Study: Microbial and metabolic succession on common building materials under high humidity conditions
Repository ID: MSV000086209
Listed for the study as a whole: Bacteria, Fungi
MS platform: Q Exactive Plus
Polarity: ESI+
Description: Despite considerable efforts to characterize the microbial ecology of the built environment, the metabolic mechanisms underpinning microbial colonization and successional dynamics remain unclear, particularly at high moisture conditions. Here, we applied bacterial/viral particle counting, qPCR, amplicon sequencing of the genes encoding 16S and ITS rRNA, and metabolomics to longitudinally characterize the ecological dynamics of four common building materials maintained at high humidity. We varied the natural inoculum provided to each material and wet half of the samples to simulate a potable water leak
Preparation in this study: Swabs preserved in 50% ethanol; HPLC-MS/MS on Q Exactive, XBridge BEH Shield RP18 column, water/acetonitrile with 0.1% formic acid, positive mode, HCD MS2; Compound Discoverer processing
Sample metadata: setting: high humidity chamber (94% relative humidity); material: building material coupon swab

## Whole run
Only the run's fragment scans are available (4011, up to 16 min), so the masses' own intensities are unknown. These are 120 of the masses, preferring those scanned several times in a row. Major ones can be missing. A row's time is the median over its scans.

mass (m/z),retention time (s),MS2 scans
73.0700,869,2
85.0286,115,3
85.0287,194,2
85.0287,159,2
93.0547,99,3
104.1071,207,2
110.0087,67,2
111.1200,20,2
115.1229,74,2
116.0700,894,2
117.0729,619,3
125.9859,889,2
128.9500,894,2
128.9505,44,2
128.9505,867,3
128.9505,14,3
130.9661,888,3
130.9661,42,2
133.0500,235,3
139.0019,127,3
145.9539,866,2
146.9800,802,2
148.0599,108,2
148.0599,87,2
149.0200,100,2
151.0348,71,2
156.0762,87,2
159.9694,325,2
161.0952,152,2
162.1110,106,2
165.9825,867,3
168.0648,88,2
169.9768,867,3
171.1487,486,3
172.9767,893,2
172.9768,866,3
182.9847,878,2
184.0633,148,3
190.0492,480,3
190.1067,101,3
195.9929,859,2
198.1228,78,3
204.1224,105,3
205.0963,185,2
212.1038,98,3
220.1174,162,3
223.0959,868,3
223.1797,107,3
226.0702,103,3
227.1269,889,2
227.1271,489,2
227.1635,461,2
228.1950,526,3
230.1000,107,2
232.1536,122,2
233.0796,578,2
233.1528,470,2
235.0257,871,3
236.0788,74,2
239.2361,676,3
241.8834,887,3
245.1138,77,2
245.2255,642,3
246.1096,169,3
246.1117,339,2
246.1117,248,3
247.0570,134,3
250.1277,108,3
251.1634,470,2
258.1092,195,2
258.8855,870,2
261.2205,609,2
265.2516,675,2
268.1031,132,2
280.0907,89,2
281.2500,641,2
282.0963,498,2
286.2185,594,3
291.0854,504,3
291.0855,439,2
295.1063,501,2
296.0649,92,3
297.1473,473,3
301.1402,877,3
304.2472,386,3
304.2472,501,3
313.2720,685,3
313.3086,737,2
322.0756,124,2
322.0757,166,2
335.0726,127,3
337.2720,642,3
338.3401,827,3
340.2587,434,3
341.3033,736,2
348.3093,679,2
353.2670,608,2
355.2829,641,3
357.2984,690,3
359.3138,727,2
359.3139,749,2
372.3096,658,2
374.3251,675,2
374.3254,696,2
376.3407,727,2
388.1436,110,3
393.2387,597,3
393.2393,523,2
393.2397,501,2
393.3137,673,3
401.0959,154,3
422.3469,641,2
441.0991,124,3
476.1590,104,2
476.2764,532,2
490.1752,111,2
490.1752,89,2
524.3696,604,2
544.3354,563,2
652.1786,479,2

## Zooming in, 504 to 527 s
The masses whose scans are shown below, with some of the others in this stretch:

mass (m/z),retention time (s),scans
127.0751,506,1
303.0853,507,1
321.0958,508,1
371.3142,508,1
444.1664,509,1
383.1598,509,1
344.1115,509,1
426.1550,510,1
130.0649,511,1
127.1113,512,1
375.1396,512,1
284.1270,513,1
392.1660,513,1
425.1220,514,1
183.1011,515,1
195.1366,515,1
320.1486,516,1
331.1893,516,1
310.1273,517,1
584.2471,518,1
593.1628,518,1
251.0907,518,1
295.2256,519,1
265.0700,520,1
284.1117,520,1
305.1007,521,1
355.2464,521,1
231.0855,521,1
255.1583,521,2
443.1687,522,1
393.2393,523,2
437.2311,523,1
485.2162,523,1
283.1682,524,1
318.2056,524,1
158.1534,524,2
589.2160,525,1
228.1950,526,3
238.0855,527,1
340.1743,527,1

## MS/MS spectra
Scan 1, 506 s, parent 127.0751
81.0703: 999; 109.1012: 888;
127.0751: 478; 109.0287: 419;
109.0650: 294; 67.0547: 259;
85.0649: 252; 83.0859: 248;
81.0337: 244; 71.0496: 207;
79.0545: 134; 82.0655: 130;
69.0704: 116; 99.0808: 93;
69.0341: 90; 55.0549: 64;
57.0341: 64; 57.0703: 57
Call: Ion C7H11O2+, likely [M+H]+ of C7H10O2; structure open.
Assigned peaks: 127.0751 C7H11O2+ (precursor); 109.0650 C7H9O+ loss of H2O; 99.0808 C6H11O+ loss of CO; 85.0649 C5H9O+ loss of C2H2O; 83.0859 C6H11+ loss of CO2; 81.0703 C6H9+ loss of CH2O2; 81.0337 C5H5O+ loss of C2H6O; 79.0545 C6H7+ loss of CH4O2; 71.0496 C4H7O+ loss of C3H4O; 69.0704 C5H9+ loss of C2H2O2; 69.0341 C4H5O+ loss of C3H6O; 67.0547 C5H7+ loss of C2H4O2; 57.0703 C4H9+ loss of C3H2O2; 57.0341 C3H5O+ loss of C4H6O; 55.0549 C4H7+ loss of C3H4O2

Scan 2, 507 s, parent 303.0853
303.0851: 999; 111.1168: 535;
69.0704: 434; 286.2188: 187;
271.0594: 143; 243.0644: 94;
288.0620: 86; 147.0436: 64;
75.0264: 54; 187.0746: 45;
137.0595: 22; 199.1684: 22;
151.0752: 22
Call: Composition C16H15O6+; not identified further.
Assigned peaks: 303.0851 C16H15O6+ (precursor); 288.0620 C15H12O6+•; 271.0594 C15H11O5+ loss of CH4O; 243.0644 C14H11O4+ loss of C2H4O2; 187.0746 C12H11O2+; 151.0752 C9H11O2+; 147.0436 C9H7O2+; 137.0595 C8H9O2+; 69.0704 C5H9+

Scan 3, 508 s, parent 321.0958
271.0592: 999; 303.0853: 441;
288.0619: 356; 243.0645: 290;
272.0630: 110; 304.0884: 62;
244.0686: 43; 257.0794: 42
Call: Ion C16H17O7+, likely [M+H]+ of C16H16O7; structure open.
Assigned peaks: 303.0853 C16H15O6+ loss of H2O; 288.0619 C15H12O6+•; 271.0592 C15H11O5+; 243.0645 C14H11O4+ loss of C2H6O3

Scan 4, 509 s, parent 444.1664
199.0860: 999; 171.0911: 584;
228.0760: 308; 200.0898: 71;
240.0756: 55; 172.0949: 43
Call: BRD-K35234321-001-01-9, C24H21N5O4, [M+H]+, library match (level 2). SMILES CC1C(=O)N2c3ccccc3C3(O)CC4C(=O)NC(C)(c5nc6ccccc6c(=O)n54)N1C23.
Assigned peaks: 240.0756 C13H10N3O2+; 228.0760 C12H10N3O2+; 199.0860 C12H11N2O+; 171.0911 C11H11N2+

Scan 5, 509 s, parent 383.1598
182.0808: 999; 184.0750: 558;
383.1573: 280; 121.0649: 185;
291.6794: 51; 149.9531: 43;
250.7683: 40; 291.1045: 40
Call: Tentative formulas, best first: C21H23N2O5+ 0.34. Low-mass fragments fit 121.0649 C8H9O+.

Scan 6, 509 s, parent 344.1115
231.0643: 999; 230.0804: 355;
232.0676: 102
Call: Ion C18H18NO6+, likely [M+H]+ of C18H17NO6; structure open. Class: Pyrans.
Assigned peaks: 231.0643 C13H11O4+; 230.0804 C13H12NO3+
Possible structures for C18H17NO6 [M+H]+ (probability): 0.52 Pestalamide A, CC(CC(=O)NC(=O)c1coc(Cc2ccccc2)cc1=O)C(=O)O; 0.03 CC(CC(=O)O)C(=O)NC(=O)c1coc(Cc2ccccc2)cc1=O (in silico); 0.45 none of these

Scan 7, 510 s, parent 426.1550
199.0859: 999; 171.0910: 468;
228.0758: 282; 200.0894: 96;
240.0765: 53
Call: Elutes with scan 4, and together they fit one molecule, C24H21N5O4, as [M+H]+ there and [M+H-H2O]+ here. That would make the ion C24H20N5O3+.
Assigned peaks: 240.0765 C13H10N3O2+; 228.0758 C12H10N3O2+; 199.0859 C12H11N2O+; 171.0910 C11H11N2+

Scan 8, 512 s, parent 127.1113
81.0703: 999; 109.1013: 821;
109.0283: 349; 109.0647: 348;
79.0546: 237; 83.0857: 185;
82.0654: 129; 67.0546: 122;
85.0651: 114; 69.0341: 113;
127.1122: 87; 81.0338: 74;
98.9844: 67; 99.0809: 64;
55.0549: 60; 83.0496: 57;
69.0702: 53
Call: Ion C8H15O+, likely [M+H]+ of C8H14O; structure open.
Assigned peaks: 127.1122 C8H15O+ (precursor); 109.1013 C8H13+ loss of H2O; 99.0809 C6H11O+ loss of C2H4; 85.0651 C5H9O+ loss of C3H6; 83.0857 C6H11+ loss of C2H4O; 83.0496 C5H7O+ loss of C3H8; 81.0703 C6H9+ loss of C2H6O; 79.0546 C6H7+; 69.0702 C5H9+ loss of C3H6O; 69.0341 C4H5O+ loss of C4H10; 67.0546 C5H7+ loss of C3H8O; 55.0549 C4H7+ loss of C4H8O

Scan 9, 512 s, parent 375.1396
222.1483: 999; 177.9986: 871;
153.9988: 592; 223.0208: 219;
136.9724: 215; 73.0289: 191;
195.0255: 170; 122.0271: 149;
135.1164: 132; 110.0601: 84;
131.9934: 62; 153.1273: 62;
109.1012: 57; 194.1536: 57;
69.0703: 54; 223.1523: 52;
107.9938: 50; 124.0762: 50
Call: Tentative formulas, best first: C16H27N2O4S2+ 0.33; C15H23N2O9+ 0.16. Low-mass fragments fit 135.1164 C10H15+, 110.0601 C6H8NO+, 109.1012 C8H13+, 73.0289 C3H5O2+, 69.0703 C5H9+.

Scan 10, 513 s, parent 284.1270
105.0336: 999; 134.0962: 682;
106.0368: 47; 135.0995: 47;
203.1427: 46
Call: Ion C17H18NO3+, likely [M+H]+ of C17H17NO3; structure open.
Assigned peaks: 134.0962 C9H12N+; 105.0336 C7H5O+

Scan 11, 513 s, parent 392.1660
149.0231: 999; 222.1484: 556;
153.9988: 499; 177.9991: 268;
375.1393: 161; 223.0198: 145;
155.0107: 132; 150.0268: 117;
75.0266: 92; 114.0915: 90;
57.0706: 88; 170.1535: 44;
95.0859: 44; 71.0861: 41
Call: Tentative formulas, best first: C16H30N3O4S2+ 0.72. Top candidate: [M+H]+ of C16H29N3O4S2. Under C16H30N3O4S2+: fragment formulas: 375.1393 C16H27N2O4S2+, 223.0198 C6H11N2O3S2+, 222.1484 C13H20NO2+, 177.9991 C5H8NO2S2+, 170.1535 C10H20NO+, 153.9988 C3H8NO2S2+, 149.0231 C8H5O3+, 114.0915 C6H12NO+, 95.0859 C7H11+, 75.0266 C3H7S+, 71.0861 C5H11+, 57.0706 C4H9+.

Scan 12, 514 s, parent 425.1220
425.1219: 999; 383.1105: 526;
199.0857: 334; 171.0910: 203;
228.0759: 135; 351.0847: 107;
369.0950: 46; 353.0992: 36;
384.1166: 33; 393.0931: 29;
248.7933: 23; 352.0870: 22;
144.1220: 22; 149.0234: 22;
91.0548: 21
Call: Composition C23H21O8+; not identified further. A better scan would help confirm this.

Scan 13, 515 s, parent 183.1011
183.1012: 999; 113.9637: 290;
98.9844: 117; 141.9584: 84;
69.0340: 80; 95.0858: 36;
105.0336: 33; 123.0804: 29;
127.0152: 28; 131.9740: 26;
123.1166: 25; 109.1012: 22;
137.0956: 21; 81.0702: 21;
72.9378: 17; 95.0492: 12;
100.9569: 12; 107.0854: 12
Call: Ion C10H15O3+, likely [M+H]+ of C10H14O3; structure open.

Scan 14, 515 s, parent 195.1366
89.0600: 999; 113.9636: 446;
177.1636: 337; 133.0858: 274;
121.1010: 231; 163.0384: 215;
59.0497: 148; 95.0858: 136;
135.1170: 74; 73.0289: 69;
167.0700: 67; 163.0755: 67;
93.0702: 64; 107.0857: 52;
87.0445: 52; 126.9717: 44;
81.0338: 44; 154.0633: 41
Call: Ion C12H19O2+, likely [M+H]+ of C12H18O2; structure open.
Assigned peaks: 135.1170 C10H15+ loss of C2H4O2; 121.1010 C9H13+ loss of C3H6O2; 107.0857 C8H11+ loss of C4H8O2; 95.0858 C7H11+; 93.0702 C7H9+; 87.0445 C4H7O2+; 81.0338 C5H5O+; 73.0289 C3H5O2+; 59.0497 C3H7O+

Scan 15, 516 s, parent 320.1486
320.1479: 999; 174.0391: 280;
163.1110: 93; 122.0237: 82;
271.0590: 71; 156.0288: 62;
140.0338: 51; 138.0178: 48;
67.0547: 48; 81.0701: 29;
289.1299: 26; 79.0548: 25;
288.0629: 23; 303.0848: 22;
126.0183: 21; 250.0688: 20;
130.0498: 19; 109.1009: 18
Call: Best ion formula, uncertain: C17H22NO5+.
Assigned peaks: 320.1479 C17H22NO5+ (precursor); 174.0391 C6H8NO5+; 163.1110 C11H15O+; 156.0288 C6H6NO4+; 140.0338 C6H6NO3+; 138.0178 C6H4NO3+; 130.0498 C5H8NO3+; 126.0183 C5H4NO3+; 122.0237 C6H4NO2+; 109.1009 C8H13+; 81.0701 C6H9+; 79.0548 C6H7+; 67.0547 C5H7+

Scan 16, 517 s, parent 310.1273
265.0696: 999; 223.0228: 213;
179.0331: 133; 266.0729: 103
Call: Composition C15H20NO6+; not identified further.
Assigned peaks: 265.0696 C13H13O6+ loss of C2H7N; 223.0228 C10H7O6+ loss of C5H13N; 179.0331 C9H7O4+

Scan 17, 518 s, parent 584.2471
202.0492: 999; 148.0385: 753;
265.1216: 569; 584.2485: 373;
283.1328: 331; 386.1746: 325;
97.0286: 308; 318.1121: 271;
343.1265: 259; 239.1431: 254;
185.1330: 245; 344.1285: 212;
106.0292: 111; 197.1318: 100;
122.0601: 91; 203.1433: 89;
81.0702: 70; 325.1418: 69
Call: [M+H]+ of C31H37NO10; best candidate, uncertain: Pyripyropene A, CC(=O)OCC1(C)C(OC(C)=O)CCC2(C)C1CC(OC(C)=O)C1(C)Oc3cc(-c4cccnc4)oc(=O)c3C(O)C21.
Assigned peaks: 584.2485 C31H38NO10+ (precursor); 386.1746 C25H24NO3+; 344.1285 C22H18NO3+; 343.1265 C15H21NO8+•; 318.1121 C20H16NO3+; 283.1328 C18H19O3+; 265.1216 C18H17O2+; 239.1431 C17H19O+; 203.1433 C14H19O+; 202.0492 C11H8NO3+; 197.1318 C15H17+; 185.1330 C14H17+; 148.0385 C8H6NO2+; 122.0601 C7H8NO+; 106.0292 C6H4NO+; 97.0286 C5H5O2+; 81.0702 C6H9+
Possible structures for C31H37NO10 [M+H]+ (probability): 0.53 Pyripyropene A, CC(=O)OCC1(C)C(OC(C)=O)CCC2(C)C1CC(OC(C)=O)C1(C)Oc3cc(-c4cccnc4)oc(=O)c3C(O)C21; 0.07 CC(=O)OCC1(C)C(OC(C)=O)CCC2(C)C1CC(OC(C)=O)C1(C)Oc3cc(-c4ccncc4)oc(=O)c3C(O)C21; 0.05 CC(=O)OCC1(C)C(OC(C)=O)CCC2(C)C1CC(OC(C)=O)C1(C)Oc3cc(-c4ccccn4)oc(=O)c3C(O)C21; 0.35 none of these

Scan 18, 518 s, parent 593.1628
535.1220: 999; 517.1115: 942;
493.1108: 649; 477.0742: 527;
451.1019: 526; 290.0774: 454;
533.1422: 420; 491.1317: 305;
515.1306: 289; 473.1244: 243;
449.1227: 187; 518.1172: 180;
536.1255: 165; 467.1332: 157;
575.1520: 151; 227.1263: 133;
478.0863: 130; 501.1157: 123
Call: Ion C31H29O12+, likely [M+H]+ of C31H28O12; structure open. Class: Naphthopyrans.
Assigned peaks: 575.1520 C31H27O11+ loss of H2O; 535.1220 C28H23O11+ loss of C3H6O; 533.1422 C29H25O10+ loss of C2H4O2; 517.1115 C28H21O10+ loss of C3H8O2; 501.1157 C28H21O9+ loss of C3H8O3; 493.1108 C26H21O10+; 491.1317 C27H23O9+; 473.1244 C27H21O8+; 467.1332 C25H23O9+; 451.1019 C24H19O9+; 449.1227 C25H21O8+; 290.0774 C15H14O6+•
Possible structures for C31H28O12 [M+H]+ (probability): 0.43 aurasperone C, COc1cc(OC)c2c(O)c3c(c(-c4c(O)cc5cc6c(c(O)c5c4OC)C(=O)CC(C)(O)O6)c2c1)OC(C)(O)CC3=O; 0.57 none of these

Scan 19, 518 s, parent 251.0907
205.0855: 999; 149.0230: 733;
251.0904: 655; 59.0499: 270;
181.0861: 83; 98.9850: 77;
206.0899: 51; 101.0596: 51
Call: Ion C13H15O5+, likely [M+H]+ of C13H14O5; structure open.
Assigned peaks: 251.0904 C13H15O5+ (precursor); 205.0855 C12H13O3+ loss of CH2O2; 181.0861 C10H13O3+ loss of C3H2O2; 149.0230 C8H5O3+; 101.0596 C5H9O2+; 59.0499 C3H7O+

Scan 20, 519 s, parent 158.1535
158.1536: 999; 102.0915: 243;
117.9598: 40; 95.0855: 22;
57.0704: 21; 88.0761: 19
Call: Ion C9H20NO+, likely [M+H]+ of C9H19NO; structure open.
Assigned peaks: 158.1536 C9H20NO+ (precursor); 102.0915 C5H12NO+ loss of C4H8; 95.0855 C7H11+; 88.0761 C4H10NO+ loss of C5H10; 57.0704 C4H9+

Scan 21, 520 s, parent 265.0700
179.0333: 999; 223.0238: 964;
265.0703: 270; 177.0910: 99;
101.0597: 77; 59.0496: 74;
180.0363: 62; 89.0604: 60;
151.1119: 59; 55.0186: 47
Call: The ion is best explained as C13H13O6+.
Assigned peaks: 265.0703 C13H13O6+ (precursor); 223.0238 C10H7O6+ loss of C3H6; 179.0333 C9H7O4+ loss of C4H6O2; 177.0910 C11H13O2+ loss of C2O4; 101.0597 C5H9O2+; 59.0496 C3H7O+; 55.0186 C3H3O+

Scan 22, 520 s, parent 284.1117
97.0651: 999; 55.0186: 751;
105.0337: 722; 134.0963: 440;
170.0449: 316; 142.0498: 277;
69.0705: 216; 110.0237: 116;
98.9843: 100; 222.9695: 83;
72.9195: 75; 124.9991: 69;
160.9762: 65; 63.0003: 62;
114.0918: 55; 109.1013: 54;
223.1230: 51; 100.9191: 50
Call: Best ion formula, uncertain: C13H18NO6+.
Assigned peaks: 170.0449 C7H8NO4+; 142.0498 C6H8NO3+; 134.0963 C9H12N+; 114.0918 C6H12NO+; 110.0237 C5H4NO2+; 109.1013 C8H13+; 105.0337 C7H5O+; 97.0651 C6H9O+; 69.0705 C5H9+; 55.0186 C3H3O+

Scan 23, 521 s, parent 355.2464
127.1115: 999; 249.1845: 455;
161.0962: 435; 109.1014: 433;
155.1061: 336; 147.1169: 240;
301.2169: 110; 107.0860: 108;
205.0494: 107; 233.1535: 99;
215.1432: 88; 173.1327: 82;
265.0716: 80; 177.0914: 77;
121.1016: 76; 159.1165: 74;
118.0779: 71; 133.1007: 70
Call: Best ion formula, uncertain: C20H35O5+.
Assigned peaks: 301.2169 C20H29O2+ loss of 3 H2O; 249.1845 C16H25O2+; 177.0914 C11H13O2+; 173.1327 C13H17+; 161.0962 C11H13O+; 159.1165 C12H15+; 155.1061 C9H15O2+; 147.1169 C11H15+; 133.1007 C10H13+; 127.1115 C8H15O+; 121.1016 C9H13+; 109.1014 C8H13+; 107.0860 C8H11+

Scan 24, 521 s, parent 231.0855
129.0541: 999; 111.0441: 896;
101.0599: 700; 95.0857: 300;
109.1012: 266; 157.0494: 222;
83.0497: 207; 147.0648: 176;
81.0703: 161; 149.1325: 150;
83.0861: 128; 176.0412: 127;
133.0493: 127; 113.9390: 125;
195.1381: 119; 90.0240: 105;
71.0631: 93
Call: Composition C10H15O6+; not identified further.
Assigned peaks: 157.0494 C7H9O4+ loss of C3H6O2; 147.0648 C6H11O4+ loss of C4H4O2; 133.0493 C5H9O4+ loss of C5H6O2; 129.0541 C6H9O3+; 111.0441 C6H7O2+; 109.1012 C8H13+; 101.0599 C5H9O2+; 95.0857 C7H11+; 83.0861 C6H11+; 83.0497 C5H7O+; 81.0703 C6H9+

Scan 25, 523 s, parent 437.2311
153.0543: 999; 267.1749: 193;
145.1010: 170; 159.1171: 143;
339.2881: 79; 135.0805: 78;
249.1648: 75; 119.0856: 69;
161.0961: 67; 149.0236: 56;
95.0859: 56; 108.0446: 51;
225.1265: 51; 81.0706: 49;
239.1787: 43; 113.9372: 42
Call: Composition C27H33O5+; not identified further.
Assigned peaks: 267.1749 C19H23O+; 249.1648 C19H21+; 239.1787 C18H23+; 225.1265 C16H17O+; 161.0961 C11H13O+; 159.1171 C12H15+; 153.0543 C8H9O3+; 149.0236 C8H5O3+; 145.1010 C11H13+; 135.0805 C9H11O+; 119.0856 C9H11+; 95.0859 C7H11+; 81.0706 C6H9+
Possible structures for C27H32O5 [M+H]+ (probability): 0.13 CC1=CC(=O)CC2OC3C=C(C)C4(Cc5c(c(C)c(C)oc5=O)O4)C4(C)CCC1C2(C)C34; 0.07 Brevione G, CC1=CC(=O)C=CC2(C)C1CCC1(C)C2C(O)C=C(C)C12Cc1c(c(C)c(C)oc1=O)O2; 0.80 none of these

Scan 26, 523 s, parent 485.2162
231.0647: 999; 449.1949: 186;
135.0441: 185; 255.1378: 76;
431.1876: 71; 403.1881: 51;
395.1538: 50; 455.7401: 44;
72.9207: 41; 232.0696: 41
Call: Ion C27H33O8+, likely [M+H]+ of C27H32O8; structure open.
Assigned peaks: 449.1949 C27H29O6+ loss of 2 H2O; 431.1876 C27H27O5+ loss of 3 H2O; 255.1378 C17H19O2+; 231.0647 C13H11O4+; 135.0441 C8H7O2+
Possible structures for C27H32O8 [M+H]+ (probability): 0.16 Arisugacin O, COc1ccc(-c2cc3c(c(=O)o2)CC2(O)C(C)(CCC4(O)C(C)(C)C(O)CC(=O)C24C)O3)cc1; 0.07 Isoterreulactone A, COc1ccc(-c2cc3c(c(=O)o2)CC2(O)C(C)(CCC4(O)C(C)(C)OC(=O)CCC42C)O3)cc1; 0.03 COc1ccc(-c2cc3c(c(=O)o2)CC2C(C)(CCC4(O)C(C)(C)OC(=O)C(O)CC24C)O3)cc1; 0.74 none of these

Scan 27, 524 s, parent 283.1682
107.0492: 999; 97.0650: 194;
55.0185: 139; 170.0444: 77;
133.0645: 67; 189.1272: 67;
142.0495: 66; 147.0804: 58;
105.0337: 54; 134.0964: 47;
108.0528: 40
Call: Composition C19H23O2+; not identified further.
Assigned peaks: 189.1272 C13H17O+ loss of C6H6O; 147.0804 C10H11O+; 133.0645 C9H9O+; 107.0492 C7H7O+; 105.0337 C7H5O+; 97.0650 C6H9O+; 55.0185 C3H3O+

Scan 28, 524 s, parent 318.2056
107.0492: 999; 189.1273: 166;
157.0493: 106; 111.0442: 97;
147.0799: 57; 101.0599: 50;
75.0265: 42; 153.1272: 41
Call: [M+NH4]+ of C19H24O3; best candidate, uncertain: Centrolobol, Oc1ccc(CCCCC(O)CCc2ccc(O)cc2)cc1.
Assigned peaks: 189.1273 C13H17O+; 153.1272 C10H17O+; 147.0799 C10H11O+; 111.0442 C6H7O2+; 107.0492 C7H7O+; 101.0599 C5H9O2+
Possible structures for C19H24O3 [M+NH4]+ (probability): 0.62 Centrolobol, Oc1ccc(CCCCC(O)CCc2ccc(O)cc2)cc1; 0.38 none of these

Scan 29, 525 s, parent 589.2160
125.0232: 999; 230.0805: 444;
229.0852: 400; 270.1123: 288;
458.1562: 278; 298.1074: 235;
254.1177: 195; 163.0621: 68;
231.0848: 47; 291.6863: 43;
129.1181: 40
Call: Best ion formula, uncertain: C32H33N2O9+. Another ion of the same compound would help confirm this.
Assigned peaks: 458.1562 C24H26O9+•; 298.1074 C17H16NO4+; 270.1123 C16H16NO3+; 254.1177 C16H16NO2+; 230.0805 C13H12NO3+; 229.0852 C14H13O3+; 125.0232 C6H5O3+

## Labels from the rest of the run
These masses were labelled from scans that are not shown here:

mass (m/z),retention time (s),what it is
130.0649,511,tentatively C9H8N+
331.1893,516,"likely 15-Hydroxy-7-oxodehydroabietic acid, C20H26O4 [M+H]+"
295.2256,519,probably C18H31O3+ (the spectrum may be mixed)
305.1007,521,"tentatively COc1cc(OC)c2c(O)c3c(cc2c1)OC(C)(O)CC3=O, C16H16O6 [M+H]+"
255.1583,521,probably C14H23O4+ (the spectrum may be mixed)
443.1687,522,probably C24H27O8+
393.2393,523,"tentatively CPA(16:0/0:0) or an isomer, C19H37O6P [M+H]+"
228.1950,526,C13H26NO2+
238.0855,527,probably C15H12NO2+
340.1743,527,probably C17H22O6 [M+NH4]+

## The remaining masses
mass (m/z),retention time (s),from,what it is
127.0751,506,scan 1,probably C7H10O2 [M+H]+
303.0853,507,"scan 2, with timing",probably [M+H-H2O]+ of the molecule that gives 321.0958 (C16H16O7)
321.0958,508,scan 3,probably C16H16O7 [M+H]+
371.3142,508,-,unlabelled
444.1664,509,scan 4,"putatively BRD-K35234321-001-01-9, C24H21N5O4 [M+H]+"
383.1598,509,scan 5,unlabelled
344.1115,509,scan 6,probably C18H17NO6 [M+H]+
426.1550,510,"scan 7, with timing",probably [M+H-H2O]+ of the molecule that gives 444.1664 (putatively BRD-K35234321-001-01-9)
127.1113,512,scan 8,probably C8H14O [M+H]+
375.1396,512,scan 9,unlabelled
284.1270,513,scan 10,probably C17H17NO3 [M+H]+
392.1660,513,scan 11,unlabelled
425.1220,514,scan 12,probably C23H21O8+
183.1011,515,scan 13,probably C10H14O3 [M+H]+
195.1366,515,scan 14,probably C12H18O2 [M+H]+
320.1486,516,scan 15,tentatively C17H22NO5+
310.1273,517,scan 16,C15H20NO6+
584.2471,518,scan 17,"tentatively Pyripyropene A, C31H37NO10 [M+H]+"
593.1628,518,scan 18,probably C31H28O12 [M+H]+
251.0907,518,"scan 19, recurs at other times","probably C13H14O5 [M+H]+ (perhaps background, or a peak's tail)"
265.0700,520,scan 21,C13H13O6+
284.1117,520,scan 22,tentatively C13H18NO6+
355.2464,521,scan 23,tentatively C20H35O5+
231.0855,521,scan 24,C10H15O6+
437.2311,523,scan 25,C27H33O5+
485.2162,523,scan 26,probably C27H32O8 [M+H]+
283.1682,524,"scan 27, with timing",probably [M+H-H2O]+ of the molecule that gives 318.2056 (tentatively Centrolobol)
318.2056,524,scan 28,"tentatively Centrolobol, C19H24O3 [M+NH4]+"
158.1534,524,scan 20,probably C9H19NO [M+H]+
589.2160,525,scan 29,tentatively C32H33N2O9+

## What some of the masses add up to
- At 508 s, 2 masses probably come from one molecule, C16H16O7: 321.0958 [M+H]+ and 303.0853 [M+H-H2O]+.
- At 509 s, 2 masses probably come from one molecule, putatively BRD-K35234321-001-01-9 (C24H21N5O4): 444.1664 [M+H]+ and 426.1550 [M+H-H2O]+.
- At 524 s, 2 masses probably come from one molecule, tentatively Centrolobol (C19H24O3): 318.2056 [M+NH4]+ and 283.1682 [M+H-H2O]+.